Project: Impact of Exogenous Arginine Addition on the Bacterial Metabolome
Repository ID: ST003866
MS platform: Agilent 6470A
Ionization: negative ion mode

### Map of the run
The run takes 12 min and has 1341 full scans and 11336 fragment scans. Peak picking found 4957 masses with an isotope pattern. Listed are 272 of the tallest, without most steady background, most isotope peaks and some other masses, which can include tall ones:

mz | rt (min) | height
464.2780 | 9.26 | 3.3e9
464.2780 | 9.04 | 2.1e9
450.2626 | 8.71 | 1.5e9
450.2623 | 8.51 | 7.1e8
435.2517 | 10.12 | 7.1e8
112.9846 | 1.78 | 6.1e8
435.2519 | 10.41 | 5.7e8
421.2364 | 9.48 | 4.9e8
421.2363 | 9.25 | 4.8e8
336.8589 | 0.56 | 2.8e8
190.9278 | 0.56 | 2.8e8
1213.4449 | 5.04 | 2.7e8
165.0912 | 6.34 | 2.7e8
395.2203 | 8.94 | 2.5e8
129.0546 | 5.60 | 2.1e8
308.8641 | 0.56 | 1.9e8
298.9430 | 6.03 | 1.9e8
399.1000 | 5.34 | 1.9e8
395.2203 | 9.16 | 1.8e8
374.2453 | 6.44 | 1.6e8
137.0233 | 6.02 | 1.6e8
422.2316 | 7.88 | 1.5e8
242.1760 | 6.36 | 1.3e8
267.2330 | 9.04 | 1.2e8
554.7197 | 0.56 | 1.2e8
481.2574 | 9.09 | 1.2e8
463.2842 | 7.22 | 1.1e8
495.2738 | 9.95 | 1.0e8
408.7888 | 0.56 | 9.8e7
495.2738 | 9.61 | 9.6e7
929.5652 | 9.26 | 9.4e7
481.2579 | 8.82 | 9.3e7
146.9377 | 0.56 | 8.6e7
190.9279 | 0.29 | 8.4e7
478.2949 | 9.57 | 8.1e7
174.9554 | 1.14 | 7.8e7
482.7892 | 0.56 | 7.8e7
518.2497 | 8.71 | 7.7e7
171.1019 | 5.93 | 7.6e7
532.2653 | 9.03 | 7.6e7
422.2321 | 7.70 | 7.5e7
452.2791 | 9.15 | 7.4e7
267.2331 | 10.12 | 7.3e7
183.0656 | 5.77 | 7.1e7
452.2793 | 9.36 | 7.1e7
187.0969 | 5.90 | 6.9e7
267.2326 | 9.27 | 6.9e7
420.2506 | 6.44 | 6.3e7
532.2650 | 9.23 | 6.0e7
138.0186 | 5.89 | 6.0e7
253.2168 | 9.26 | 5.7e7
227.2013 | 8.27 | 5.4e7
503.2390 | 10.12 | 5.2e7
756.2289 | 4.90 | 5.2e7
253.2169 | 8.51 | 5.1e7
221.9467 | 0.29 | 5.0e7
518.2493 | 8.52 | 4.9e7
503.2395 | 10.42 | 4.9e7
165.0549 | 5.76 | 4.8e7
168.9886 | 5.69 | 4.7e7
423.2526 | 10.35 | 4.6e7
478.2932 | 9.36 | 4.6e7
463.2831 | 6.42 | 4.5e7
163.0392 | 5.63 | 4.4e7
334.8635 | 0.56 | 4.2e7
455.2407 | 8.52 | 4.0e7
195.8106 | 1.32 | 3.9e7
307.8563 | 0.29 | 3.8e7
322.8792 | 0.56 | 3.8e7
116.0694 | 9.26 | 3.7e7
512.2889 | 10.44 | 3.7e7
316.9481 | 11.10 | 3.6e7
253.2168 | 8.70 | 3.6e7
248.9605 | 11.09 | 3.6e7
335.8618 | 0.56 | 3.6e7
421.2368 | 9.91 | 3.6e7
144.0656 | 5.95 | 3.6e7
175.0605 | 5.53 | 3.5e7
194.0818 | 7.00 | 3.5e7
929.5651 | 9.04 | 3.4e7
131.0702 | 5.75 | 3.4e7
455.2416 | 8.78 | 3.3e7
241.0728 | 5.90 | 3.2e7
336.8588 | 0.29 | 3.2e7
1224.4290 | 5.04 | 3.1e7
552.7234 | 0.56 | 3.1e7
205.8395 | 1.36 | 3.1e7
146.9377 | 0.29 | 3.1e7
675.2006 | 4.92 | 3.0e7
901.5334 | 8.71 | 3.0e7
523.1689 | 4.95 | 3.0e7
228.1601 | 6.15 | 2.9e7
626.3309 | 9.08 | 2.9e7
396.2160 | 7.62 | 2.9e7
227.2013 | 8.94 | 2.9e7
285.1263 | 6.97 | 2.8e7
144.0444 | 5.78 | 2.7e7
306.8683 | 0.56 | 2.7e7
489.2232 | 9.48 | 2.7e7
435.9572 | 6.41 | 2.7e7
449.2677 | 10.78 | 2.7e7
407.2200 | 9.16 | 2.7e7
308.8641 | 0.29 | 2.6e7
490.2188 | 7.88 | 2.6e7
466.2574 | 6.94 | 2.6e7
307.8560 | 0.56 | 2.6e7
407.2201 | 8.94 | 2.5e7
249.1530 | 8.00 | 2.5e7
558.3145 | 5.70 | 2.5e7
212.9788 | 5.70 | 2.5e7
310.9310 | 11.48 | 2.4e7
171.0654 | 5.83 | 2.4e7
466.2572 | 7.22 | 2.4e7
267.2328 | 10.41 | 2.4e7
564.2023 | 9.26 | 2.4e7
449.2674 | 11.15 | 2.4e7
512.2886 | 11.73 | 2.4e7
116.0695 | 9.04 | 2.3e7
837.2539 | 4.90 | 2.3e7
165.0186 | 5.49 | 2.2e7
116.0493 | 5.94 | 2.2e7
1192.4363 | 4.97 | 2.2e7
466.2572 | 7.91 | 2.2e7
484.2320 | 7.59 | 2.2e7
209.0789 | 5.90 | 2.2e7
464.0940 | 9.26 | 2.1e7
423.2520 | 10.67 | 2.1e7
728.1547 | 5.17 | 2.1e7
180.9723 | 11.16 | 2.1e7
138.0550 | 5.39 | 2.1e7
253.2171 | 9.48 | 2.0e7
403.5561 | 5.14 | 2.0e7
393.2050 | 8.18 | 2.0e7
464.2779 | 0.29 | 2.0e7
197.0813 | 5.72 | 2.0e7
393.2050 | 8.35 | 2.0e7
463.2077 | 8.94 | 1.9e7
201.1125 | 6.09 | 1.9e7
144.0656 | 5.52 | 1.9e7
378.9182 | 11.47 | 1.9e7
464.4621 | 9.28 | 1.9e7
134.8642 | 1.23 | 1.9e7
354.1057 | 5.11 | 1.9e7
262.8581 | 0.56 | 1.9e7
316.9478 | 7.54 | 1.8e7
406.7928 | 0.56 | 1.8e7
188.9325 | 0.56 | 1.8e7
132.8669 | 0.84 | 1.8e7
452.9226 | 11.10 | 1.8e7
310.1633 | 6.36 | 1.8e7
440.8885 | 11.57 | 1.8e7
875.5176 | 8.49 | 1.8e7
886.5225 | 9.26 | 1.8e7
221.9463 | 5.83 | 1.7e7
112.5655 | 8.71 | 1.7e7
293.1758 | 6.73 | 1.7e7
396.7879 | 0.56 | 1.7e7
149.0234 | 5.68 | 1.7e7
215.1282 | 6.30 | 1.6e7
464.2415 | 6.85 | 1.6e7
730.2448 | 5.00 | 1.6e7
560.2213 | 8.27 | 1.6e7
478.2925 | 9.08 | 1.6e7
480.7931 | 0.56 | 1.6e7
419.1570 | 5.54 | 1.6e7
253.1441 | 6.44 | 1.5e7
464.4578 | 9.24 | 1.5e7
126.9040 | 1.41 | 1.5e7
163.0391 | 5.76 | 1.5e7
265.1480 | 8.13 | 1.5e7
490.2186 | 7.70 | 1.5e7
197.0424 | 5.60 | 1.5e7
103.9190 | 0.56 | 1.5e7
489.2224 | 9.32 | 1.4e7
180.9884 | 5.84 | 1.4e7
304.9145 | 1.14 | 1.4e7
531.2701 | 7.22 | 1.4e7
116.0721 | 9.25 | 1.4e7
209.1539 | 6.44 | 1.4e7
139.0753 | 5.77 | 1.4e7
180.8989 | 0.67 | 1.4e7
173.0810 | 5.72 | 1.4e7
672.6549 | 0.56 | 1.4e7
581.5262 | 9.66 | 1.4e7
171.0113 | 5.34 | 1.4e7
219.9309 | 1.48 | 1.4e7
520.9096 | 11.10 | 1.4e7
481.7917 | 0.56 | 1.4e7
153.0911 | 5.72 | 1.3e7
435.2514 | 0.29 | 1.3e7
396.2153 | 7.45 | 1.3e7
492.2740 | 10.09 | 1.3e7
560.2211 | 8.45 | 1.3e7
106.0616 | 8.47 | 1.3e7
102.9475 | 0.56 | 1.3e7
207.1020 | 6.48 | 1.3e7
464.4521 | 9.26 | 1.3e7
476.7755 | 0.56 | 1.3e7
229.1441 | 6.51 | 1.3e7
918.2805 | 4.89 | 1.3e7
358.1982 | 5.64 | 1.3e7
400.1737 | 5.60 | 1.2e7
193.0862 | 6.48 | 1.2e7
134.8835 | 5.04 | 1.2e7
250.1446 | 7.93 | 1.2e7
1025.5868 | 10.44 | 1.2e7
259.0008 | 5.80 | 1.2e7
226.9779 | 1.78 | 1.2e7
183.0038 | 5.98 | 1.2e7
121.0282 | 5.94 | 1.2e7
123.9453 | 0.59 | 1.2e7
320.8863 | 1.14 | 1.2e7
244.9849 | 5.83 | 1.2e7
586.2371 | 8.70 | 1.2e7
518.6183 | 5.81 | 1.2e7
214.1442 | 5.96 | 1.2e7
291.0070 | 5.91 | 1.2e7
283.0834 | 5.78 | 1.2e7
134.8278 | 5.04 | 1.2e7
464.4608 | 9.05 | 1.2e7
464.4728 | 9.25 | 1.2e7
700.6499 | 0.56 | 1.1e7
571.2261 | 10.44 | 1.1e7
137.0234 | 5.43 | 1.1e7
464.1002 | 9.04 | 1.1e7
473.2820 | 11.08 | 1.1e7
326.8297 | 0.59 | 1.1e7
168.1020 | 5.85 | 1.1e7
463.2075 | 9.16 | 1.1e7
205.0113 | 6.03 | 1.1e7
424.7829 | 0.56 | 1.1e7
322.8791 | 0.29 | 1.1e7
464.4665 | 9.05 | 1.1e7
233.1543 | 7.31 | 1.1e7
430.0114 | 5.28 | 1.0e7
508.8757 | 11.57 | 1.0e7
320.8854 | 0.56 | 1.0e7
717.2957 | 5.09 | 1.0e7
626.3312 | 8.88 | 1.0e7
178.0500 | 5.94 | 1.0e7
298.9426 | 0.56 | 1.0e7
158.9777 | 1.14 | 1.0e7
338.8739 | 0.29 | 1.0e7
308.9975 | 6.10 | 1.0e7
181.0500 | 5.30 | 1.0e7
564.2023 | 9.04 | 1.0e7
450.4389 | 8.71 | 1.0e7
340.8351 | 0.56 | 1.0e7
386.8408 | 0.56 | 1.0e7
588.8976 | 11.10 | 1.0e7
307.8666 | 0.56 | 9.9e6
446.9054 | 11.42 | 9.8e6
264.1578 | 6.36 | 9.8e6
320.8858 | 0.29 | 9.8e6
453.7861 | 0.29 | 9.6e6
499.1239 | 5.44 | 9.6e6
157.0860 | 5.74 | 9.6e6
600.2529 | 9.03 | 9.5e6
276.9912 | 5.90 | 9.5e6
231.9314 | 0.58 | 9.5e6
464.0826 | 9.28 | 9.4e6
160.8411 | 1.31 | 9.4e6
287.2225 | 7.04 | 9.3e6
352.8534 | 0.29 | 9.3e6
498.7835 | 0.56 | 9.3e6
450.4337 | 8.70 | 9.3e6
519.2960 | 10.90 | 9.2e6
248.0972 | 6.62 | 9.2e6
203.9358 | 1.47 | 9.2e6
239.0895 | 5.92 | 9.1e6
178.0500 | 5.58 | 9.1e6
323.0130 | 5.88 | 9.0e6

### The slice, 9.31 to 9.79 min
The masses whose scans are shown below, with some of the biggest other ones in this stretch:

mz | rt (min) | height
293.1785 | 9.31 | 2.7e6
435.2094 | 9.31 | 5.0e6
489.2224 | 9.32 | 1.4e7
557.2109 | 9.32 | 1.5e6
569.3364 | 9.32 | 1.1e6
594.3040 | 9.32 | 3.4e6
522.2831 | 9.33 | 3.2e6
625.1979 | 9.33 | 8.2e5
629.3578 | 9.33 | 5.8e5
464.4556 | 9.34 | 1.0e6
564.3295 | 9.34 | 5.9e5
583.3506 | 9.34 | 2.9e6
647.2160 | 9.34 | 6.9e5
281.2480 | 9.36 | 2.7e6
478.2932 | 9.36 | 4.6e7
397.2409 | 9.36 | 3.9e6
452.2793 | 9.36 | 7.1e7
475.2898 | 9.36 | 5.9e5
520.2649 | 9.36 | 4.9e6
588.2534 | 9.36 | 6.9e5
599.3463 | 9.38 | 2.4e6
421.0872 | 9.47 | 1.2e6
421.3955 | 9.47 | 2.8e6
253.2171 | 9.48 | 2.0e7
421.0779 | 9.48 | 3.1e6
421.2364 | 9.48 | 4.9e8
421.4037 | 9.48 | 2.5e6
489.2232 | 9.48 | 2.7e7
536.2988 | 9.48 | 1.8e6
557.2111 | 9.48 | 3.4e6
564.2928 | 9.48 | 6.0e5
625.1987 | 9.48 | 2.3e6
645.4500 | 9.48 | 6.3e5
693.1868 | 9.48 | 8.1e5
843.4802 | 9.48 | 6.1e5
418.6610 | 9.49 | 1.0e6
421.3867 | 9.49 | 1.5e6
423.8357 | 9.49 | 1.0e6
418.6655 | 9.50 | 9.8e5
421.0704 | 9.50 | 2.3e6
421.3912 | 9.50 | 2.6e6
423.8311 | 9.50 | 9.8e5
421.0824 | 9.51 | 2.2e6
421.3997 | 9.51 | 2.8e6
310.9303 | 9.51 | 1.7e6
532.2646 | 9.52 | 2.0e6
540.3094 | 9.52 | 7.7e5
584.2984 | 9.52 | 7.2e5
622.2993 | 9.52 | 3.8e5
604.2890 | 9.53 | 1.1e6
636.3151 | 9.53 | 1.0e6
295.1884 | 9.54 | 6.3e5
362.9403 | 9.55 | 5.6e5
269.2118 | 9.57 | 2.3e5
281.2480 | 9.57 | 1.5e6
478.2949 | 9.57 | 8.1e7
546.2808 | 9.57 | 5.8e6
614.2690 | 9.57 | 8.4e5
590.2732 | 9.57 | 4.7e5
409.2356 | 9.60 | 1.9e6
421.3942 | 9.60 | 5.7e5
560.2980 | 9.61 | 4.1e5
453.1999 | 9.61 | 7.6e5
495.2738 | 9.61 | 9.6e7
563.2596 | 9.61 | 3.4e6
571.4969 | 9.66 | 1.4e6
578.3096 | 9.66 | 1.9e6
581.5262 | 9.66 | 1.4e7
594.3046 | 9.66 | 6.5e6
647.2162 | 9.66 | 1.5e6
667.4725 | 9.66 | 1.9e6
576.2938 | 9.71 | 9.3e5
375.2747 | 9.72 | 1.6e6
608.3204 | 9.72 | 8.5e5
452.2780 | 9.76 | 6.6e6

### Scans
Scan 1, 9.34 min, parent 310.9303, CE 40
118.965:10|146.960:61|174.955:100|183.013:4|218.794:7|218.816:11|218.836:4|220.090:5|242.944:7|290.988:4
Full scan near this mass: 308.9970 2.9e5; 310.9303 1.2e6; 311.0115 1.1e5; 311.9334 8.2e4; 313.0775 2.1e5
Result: Likely inorganic or metal-containing ion.

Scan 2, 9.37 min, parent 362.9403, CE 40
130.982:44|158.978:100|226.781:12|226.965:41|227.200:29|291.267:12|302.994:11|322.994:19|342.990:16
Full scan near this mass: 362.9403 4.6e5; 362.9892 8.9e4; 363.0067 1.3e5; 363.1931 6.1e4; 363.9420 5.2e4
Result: Likely inorganic or metal-containing ion.

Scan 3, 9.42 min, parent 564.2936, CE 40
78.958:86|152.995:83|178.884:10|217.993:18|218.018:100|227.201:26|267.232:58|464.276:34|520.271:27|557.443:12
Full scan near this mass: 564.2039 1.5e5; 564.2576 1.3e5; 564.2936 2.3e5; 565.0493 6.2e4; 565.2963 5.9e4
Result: Ion formula C26H47NO10P-; adduct and structure open. Class: Glycerophospholipids. This scan alone may not settle the call. The spectrum may be mixed.
Peaks:
- m/z 78.958 O3P-
- m/z 152.995 C3H6O5P-
- m/z 227.201 C14H27O2-
- m/z 267.232 C17H31O2-
- m/z 464.276 C22H43NO7P-

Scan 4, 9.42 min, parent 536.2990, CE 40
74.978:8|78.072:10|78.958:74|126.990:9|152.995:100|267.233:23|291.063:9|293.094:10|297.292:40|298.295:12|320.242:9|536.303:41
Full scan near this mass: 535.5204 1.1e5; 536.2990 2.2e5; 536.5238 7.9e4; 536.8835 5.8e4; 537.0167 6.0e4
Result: Likely formula C25H48NO9P ([M-H]-, ion C25H47NO9P-). Class: Glycerophospholipids. The spectrum may be mixed.
Peaks:
- m/z 78.958 O3P-
- m/z 152.995 C3H6O5P-
- m/z 267.233 C17H31O2-
- m/z 320.242 C16H34NO5-

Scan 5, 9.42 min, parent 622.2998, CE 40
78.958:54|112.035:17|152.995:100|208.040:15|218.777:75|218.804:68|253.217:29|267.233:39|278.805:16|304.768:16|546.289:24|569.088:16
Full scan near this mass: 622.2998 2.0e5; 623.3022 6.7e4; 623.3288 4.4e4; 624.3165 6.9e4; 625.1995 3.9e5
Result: Tentative composition C28H49NO12P-. This scan alone may not settle the call.
Peaks:
- m/z 78.958 O3P-
- m/z 152.995 C3H6O5P-
- m/z 253.217 C16H29O2-
- m/z 267.233 C17H31O2-

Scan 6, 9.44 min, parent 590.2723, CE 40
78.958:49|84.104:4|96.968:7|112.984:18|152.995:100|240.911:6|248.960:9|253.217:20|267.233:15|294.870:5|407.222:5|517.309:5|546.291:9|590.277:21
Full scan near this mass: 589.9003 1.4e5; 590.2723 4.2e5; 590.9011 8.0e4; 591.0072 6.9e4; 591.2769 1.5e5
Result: Tentative composition C27H45NO11P-.
Peaks:
- m/z 78.958 O3P-
- m/z 96.968 H2O4P-
- m/z 152.995 C3H6O5P-
- m/z 253.217 C16H29O2-
- m/z 267.233 C17H31O2-

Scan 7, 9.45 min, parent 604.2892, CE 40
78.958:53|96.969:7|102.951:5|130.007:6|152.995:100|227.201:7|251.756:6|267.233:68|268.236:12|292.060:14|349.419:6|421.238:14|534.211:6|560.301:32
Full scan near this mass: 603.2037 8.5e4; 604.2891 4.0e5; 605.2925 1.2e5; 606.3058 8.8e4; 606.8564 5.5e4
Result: Tentative composition C28H47NO11P-. Class: Glycerophospholipids.
Peaks:
- m/z 78.958 O3P-
- m/z 96.969 H2O4P-
- m/z 152.995 C3H6O5P-
- m/z 227.201 C14H27O2-
- m/z 267.233 C17H31O2-
- m/z 534.211 C23H37NO11P- loss of C5H10

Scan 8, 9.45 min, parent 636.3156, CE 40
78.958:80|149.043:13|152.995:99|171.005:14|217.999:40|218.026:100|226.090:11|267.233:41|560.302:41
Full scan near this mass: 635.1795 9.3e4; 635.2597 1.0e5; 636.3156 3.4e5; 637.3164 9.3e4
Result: Ion formula C29H51NO12P-; adduct and structure open. Class: Glycerophospholipids.
Peaks:
- m/z 78.958 O3P-
- m/z 149.043 C5H9O5-
- m/z 152.995 C3H6O5P-
- m/z 171.005 C3H8O6P-
- m/z 267.233 C17H31O2-

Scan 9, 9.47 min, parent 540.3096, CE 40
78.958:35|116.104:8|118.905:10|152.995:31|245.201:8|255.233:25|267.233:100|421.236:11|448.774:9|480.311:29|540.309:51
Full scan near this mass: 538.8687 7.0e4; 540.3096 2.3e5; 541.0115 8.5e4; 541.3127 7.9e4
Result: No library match. Tentative formulas, best first: C28H47NO7P-, score 0.79. If right, neutral C28H48NO7P, [M-H]-. Under C28H47NO7P-: assigned product ions: 267.233 C17H31O2-, 255.233 C16H31O2-, 152.995 C3H6O5P-, 78.958 O3P-.

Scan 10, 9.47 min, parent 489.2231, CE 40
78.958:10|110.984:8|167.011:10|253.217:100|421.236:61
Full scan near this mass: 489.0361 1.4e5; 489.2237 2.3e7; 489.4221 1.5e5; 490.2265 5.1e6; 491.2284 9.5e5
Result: Likely formula C20H39O7P ([M-H+HCOONa]-, ion C21H39NaO9P-). Class: Glycerophospholipids. Another ion of the same compound would help confirm this.
Peaks:
- m/z 78.958 O3P-
- m/z 253.217 C16H29O2-

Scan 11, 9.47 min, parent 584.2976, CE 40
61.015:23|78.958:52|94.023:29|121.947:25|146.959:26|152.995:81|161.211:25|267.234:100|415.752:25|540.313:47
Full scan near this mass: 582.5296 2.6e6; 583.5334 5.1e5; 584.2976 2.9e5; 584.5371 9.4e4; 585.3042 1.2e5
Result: Tentative composition C29H47NO9P-.
Peaks:
- m/z 78.958 O3P-
- m/z 152.995 C3H6O5P-
- m/z 267.234 C17H31O2-
Candidates for C29H48NO9P [M-H]-, with the chance of each:
- CCCCCC=CCC=CCC=CCC=CCCCC(=O)NCCOP(=O)(O)OCC(COC(C)=O)OC(C)=O, p=0.22
- none of these, p=0.78

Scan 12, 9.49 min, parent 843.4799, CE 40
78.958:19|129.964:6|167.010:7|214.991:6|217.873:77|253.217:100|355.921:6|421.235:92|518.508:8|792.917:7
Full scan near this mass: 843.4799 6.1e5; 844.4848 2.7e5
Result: Comes out with scan 10, and together they fit one molecule, C20H39O7P, as [M-H+HCOONa]- there and [2M-H]- here. So this ion is probably C40H77O14P2-.
Peaks:
- m/z 78.958 O3P-
- m/z 167.010 C4H8O5P-
- m/z 253.217 C16H29O2-

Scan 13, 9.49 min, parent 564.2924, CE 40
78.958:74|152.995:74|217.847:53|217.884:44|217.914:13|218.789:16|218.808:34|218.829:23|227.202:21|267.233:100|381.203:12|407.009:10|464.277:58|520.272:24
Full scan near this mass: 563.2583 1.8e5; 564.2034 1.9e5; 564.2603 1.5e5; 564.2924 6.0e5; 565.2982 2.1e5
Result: Ion formula C26H47NO10P-; adduct and structure open. Class: Glycerophospholipids. This scan alone may not settle the call.
Peaks:
- m/z 78.958 O3P-
- m/z 152.995 C3H6O5P-
- m/z 227.202 C14H27O2-
- m/z 267.233 C17H31O2-
- m/z 464.277 C22H43NO7P-

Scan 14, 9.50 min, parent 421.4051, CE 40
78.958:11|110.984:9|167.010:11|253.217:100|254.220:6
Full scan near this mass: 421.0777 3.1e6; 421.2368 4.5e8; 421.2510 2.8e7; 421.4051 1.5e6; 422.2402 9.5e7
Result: Likely formula C28H54O2 ([M-H]-, ion C28H53O2-). Class: Fatty Acyls. This scan alone may not settle the call. The spectrum may be mixed.
Peaks:
- m/z 253.217 C16H29O2-
Candidates for C28H54O2 [M-H]-, with the chance of each:
- dodecyl hexadec-11-enoate, CCCCC=CCCCCCCCCCC(=O)OCCCCCCCCCCCC, p=0.26
- none of these, p=0.74

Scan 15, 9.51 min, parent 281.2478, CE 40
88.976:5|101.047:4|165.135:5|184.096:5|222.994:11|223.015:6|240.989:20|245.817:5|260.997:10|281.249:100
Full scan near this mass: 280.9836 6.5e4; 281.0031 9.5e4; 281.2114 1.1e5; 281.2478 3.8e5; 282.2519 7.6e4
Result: Tentative composition C18H33O2-. This scan alone may not settle the call.

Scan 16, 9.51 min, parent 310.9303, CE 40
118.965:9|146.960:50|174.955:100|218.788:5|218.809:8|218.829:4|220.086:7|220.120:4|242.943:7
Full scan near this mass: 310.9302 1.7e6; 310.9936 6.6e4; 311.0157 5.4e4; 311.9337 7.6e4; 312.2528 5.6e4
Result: Likely inorganic or metal-containing ion.

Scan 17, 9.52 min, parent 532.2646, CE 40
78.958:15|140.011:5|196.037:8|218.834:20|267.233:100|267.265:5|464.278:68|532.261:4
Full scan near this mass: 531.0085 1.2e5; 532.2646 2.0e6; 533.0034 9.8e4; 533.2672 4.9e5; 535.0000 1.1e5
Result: Tentative composition C25H43NO9P-. Another ion of the same compound would help confirm this.
Peaks:
- m/z 78.958 O3P-
- m/z 140.011 C2H7NO4P-
- m/z 196.037 C5H11NO5P-
- m/z 267.233 C17H31O2-
- m/z 267.265 C18H35O-
- m/z 532.261 C25H43NO9P- precursor

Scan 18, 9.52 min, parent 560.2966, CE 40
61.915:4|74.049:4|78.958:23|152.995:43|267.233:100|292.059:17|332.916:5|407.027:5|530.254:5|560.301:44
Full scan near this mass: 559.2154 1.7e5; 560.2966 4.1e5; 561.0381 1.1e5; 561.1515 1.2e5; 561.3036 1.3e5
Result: Likely formula C27H48NO9P ([M-H]-, ion C27H47NO9P-).
Peaks:
- m/z 78.958 O3P-
- m/z 152.995 C3H6O5P-
- m/z 267.233 C17H31O2-
- m/z 530.254 C25H41NO9P- loss of C2H6
- m/z 560.301 C27H47NO9P- precursor

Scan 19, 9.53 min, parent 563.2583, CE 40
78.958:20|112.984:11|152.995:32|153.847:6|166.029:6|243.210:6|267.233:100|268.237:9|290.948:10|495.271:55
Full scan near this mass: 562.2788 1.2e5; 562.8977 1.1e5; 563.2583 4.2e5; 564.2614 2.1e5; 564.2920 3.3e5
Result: Likely the lipid LPG 17:1 (C23H45O9P, [M-H+HCOONa]-). Another ion of the same compound would help confirm this.
Peaks:
- m/z 78.958 O3P-
- m/z 112.984 C2H2NaO4-
- m/z 267.233 C17H31O2-

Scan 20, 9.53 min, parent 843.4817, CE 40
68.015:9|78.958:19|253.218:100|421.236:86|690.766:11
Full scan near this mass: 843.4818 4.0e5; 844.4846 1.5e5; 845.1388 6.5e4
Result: Comes out with scan 10, and together they fit one molecule, C20H39O7P, as [M-H+HCOONa]- there and [2M-H]- here. So this ion is probably C40H77O14P2-.
Peaks:
- m/z 78.958 O3P-

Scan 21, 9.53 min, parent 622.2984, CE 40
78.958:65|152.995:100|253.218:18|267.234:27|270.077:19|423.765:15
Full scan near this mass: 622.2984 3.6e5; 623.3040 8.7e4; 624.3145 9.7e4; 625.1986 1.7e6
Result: Tentative composition C28H49NO12P-.
Peaks:
- m/z 78.958 O3P-
- m/z 152.995 C3H6O5P-
- m/z 253.218 C16H29O2-
- m/z 270.077 C15H12NO4-

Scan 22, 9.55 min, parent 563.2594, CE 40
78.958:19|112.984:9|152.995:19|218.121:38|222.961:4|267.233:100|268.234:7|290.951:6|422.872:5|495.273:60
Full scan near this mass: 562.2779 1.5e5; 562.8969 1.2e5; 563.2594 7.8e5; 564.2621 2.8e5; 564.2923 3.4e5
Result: Likely the lipid LPG 17:1 (C23H45O9P, [M-H+HCOONa]-). Another ion of the same compound would help confirm this.
Peaks:
- m/z 78.958 O3P-
- m/z 112.984 C2H2NaO4-
- m/z 222.961 C3H5NaO8P-
- m/z 267.233 C17H31O2-

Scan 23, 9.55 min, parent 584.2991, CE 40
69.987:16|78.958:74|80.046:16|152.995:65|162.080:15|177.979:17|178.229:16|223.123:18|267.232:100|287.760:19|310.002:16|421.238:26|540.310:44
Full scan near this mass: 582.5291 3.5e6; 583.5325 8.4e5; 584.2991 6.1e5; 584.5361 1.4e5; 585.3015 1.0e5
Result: A weak lead: LPS 23:5, C29H48NO9P, [M-H]-.
Peaks:
- m/z 78.958 O3P-
- m/z 152.995 C3H6O5P-
- m/z 267.232 C17H31O2-
- m/z 540.310 C28H47NO7P- loss of CO2

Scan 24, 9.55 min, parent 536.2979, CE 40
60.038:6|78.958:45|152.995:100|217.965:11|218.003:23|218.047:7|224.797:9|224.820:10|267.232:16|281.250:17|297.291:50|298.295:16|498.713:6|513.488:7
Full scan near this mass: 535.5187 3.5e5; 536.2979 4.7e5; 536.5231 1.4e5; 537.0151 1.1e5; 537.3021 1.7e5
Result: Ion formula C25H47NO9P-; adduct and structure open. This scan alone may not settle the call.
Peaks:
- m/z 78.958 O3P-
- m/z 152.995 C3H6O5P-
- m/z 267.232 C17H31O2-

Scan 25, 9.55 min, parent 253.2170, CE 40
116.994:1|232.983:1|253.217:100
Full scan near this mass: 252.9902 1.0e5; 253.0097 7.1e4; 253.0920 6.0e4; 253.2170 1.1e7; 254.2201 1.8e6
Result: Comes out with scan 10, whose fragments include this mass, so it may be a piece broken off in the ion source. Going by this scan only: Tentative composition C16H29O2-. This scan alone may not settle the call.

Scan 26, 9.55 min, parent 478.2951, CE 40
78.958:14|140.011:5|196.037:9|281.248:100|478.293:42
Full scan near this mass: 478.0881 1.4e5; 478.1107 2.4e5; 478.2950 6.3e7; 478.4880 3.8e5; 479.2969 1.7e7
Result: [M-H]- of LPE 18:1, C23H46NO7P (rule-based lipid annotation).
Peaks:
- m/z 78.958 O3P-
- m/z 140.011 C2H7NO4P-
- m/z 281.248 C18H33O2-
- m/z 478.293 C23H45NO7P- precursor

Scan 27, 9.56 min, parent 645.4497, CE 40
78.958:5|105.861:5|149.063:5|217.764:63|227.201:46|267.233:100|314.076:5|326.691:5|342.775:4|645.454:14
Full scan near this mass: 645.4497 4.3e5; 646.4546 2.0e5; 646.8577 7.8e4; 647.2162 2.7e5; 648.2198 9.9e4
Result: Likely formula C35H67O8P ([M-H]-, ion C35H66O8P-). Class: Glycerophospholipids.
Peaks:
- m/z 78.958 O3P-
- m/z 227.201 C14H27O2-
- m/z 267.233 C17H31O2-
Candidates for C35H67O8P [M-H]-, with the chance of each:
- CCCCCCCC=CCCCCCCCC(=O)OC(COC(=O)CCCCCCCCCCCCC)COP(=O)(O)OC, p=0.26
- none of these, p=0.74

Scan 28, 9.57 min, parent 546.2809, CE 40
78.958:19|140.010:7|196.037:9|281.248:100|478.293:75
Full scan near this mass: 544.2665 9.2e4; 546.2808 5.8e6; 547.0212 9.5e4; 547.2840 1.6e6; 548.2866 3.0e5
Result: Elutes with scan 26, and the two masses fit one molecule, C23H46NO7P, as [M-H]- there and [M-H+HCOONa]- here. A weak lead: LPE 18:1, C23H46NO7P, [M-H+HCOONa]-. Another ion of the same compound would help confirm this.
Peaks:
- m/z 78.958 O3P-
- m/z 281.248 C18H33O2-

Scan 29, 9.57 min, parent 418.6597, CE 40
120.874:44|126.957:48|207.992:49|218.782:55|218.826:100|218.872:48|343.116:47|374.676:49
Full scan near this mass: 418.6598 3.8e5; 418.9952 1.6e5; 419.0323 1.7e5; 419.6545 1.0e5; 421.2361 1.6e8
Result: Likely inorganic or metal-containing ion. The spectrum may be mixed.

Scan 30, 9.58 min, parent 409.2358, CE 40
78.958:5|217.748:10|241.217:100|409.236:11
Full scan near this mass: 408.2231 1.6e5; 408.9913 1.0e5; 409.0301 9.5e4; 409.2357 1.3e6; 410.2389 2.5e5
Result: Likely formula C19H39O7P ([M-H]-, ion C19H38O7P-). Class: Glycerophospholipids.
Peaks:
- m/z 78.958 O3P-
- m/z 241.217 C15H29O2-
- m/z 409.236 C19H38O7P- precursor
Candidates for C19H39O7P [M-H]-, with the chance of each:
- CCCCCCCCCCCCCCC(=O)OCC(O)COP(=O)(O)OC (in silico), p=0.12
- CCC(C)CCCCCCCCCCC(=O)OCC(O)COP(=O)(O)OC (in silico), p=0.05
- none of these, p=0.83

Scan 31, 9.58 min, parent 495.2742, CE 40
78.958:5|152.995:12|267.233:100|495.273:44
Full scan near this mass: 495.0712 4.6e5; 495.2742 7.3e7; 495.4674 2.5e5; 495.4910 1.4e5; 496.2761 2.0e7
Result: Comes out with scan 19, and the two masses fit one molecule, C23H45O9P, as [M-H+HCOONa]- there and [M-H]- here. Lipid: LPG 17:1 (C23H45O9P, [M-H]-).
Peaks:
- m/z 78.958 O3P-
- m/z 152.995 C3H6O5P-
- m/z 267.233 C17H31O2-
- m/z 495.273 C23H44O9P- precursor

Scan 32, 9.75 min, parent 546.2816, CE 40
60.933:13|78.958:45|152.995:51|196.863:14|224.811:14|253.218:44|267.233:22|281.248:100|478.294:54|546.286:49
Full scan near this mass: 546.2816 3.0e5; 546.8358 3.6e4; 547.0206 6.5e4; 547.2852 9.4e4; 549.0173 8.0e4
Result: Elutes with scan 26, and the two masses fit one molecule, C23H46NO7P, as [M-H]- there and [M-H+HCOONa]- here. A weak lead: LPE 18:1, C23H46NO7P, [M-H+HCOONa]-. Another ion of the same compound would help confirm this.
Peaks:
- m/z 78.958 O3P-
- m/z 267.233 C17H31O2-
- m/z 281.248 C18H33O2-

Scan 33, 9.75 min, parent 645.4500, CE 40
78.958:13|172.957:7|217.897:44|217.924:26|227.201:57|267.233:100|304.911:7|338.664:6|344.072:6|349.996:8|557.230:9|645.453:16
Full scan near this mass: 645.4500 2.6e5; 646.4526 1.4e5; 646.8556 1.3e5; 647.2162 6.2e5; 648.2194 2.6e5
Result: Likely formula C35H67O8P ([M-H]-, ion C35H66O8P-). Class: Glycerophospholipids.
Peaks:
- m/z 78.958 O3P-
- m/z 227.201 C14H27O2-
- m/z 267.233 C17H31O2-
- m/z 645.453 C35H66O8P- precursor
Candidates for C35H67O8P [M-H]-, with the chance of each:
- CCCCCCCC=CCCCCCCCC(=O)OC(COC(=O)CCCCCCCCCCCCC)COP(=O)(O)OC, p=0.26
- none of these, p=0.74

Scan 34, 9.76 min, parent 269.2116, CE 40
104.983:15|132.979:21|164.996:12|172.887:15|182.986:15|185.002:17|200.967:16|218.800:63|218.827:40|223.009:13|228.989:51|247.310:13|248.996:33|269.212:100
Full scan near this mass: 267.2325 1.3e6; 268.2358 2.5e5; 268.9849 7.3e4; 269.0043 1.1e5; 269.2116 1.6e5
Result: Tentative composition C16H29O3-. The call may need more than this one scan. Much of the strong signal is not assigned to this ion. The spectrum may be mixed.

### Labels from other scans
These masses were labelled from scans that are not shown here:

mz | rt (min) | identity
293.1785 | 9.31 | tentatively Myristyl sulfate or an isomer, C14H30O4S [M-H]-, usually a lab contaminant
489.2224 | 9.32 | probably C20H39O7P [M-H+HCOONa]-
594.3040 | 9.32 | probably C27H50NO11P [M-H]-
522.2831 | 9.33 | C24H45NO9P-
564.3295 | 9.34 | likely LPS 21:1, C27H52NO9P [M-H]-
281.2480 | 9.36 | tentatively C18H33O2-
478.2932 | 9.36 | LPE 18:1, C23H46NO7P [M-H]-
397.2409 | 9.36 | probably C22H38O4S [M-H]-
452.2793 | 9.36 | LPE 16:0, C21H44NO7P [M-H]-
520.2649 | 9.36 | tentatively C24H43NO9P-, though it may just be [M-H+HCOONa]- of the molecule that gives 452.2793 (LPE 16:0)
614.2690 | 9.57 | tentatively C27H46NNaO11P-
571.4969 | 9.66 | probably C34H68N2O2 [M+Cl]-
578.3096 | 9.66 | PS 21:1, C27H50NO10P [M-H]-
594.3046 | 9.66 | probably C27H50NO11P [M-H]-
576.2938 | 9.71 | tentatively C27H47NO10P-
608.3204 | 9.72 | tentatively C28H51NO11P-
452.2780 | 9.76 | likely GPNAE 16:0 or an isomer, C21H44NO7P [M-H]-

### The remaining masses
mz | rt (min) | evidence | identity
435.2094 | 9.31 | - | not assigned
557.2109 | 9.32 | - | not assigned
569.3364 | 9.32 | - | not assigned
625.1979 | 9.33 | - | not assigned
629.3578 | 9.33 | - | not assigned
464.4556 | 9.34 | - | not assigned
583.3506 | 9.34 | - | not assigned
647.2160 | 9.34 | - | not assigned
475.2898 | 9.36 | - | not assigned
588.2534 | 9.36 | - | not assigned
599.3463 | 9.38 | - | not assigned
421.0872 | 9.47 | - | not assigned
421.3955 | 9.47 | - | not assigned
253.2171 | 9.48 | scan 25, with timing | C16H29O2-, probably an in-source fragment of the molecule that gives 489.2232 (C20H39O7P)
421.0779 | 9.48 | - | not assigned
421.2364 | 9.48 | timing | probably [M-H]- of the molecule that gives 489.2232 (C20H39O7P)
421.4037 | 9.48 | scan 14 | probably C28H54O2 [M-H]- (the spectrum may be mixed)
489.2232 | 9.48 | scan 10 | probably C20H39O7P [M-H+HCOONa]-
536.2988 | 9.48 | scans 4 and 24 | probably C25H48NO9P [M-H]- (the spectrum may be mixed)
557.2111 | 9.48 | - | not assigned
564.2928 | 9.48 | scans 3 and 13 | probably C26H47NO10P- (the spectrum may be mixed)
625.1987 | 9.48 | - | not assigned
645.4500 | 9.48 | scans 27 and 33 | probably C35H67O8P [M-H]-
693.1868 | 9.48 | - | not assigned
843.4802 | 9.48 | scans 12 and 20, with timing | probably [2M-H]- of the molecule that gives 489.2232 (C20H39O7P)
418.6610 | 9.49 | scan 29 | probably an inorganic or metal-containing ion
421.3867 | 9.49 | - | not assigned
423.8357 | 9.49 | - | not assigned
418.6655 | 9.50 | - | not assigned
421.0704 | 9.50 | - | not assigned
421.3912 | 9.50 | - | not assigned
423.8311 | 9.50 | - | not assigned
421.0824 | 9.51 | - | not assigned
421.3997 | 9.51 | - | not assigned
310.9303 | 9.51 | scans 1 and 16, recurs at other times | probably an inorganic or metal-containing ion (perhaps background, or a peak's tail)
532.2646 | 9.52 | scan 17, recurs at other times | tentatively C25H43NO9P- (perhaps background, or a peak's tail)
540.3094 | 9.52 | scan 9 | not assigned
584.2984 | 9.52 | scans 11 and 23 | tentatively LPS 23:5, C29H48NO9P [M-H]-
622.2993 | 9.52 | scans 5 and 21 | tentatively C28H49NO12P-
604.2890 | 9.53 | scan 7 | tentatively C28H47NO11P-
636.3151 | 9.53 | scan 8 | C29H51NO12P-
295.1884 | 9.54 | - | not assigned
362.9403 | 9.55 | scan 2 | probably an inorganic or metal-containing ion
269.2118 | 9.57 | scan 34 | tentatively C16H29O3- (the spectrum may be mixed)
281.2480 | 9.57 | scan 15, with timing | C18H33O2-, probably an in-source fragment of the molecule that gives 478.2949 (LPE 18:1)
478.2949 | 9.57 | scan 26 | LPE 18:1, C23H46NO7P [M-H]-
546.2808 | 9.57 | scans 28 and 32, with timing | probably [M-H+HCOONa]- of the molecule that gives 478.2949 (LPE 18:1)
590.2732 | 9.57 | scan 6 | tentatively C27H45NO11P-
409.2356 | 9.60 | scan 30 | probably C19H39O7P [M-H]-
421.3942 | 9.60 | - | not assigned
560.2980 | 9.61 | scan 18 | probably C27H48NO9P [M-H]-
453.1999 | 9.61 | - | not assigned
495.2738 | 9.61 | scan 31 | LPG 17:1, C23H45O9P [M-H]-
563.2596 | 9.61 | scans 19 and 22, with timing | probably [M-H+HCOONa]- of the molecule that gives 495.2738 (LPG 17:1)
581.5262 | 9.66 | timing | probably [M+HCOO]- of the molecule that gives 571.4969 (C34H68N2O2)
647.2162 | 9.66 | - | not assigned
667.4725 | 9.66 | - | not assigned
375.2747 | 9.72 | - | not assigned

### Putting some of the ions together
- At 9.48 min, 4 masses probably come from one molecule, C20H39O7P: 489.2232 [M-H+HCOONa]-, 421.2364 [M-H]-, 843.4802 [2M-H]- and 253.2171 fragment.
- At 9.57 min, 3 masses probably come from one molecule, LPE 18:1 (C23H46NO7P): 478.2949 [M-H]-, 546.2808 [M-H+HCOONa]- and 281.2480 fragment.
- At 9.61 min, 2 masses probably come from one molecule, LPG 17:1 (C23H45O9P): 495.2738 [M-H]- and 563.2596 [M-H+HCOONa]-.
- At 9.66 min, 2 masses probably come from one molecule, C34H68N2O2: 571.4969 [M+Cl]- and 581.5262 [M+HCOO]-.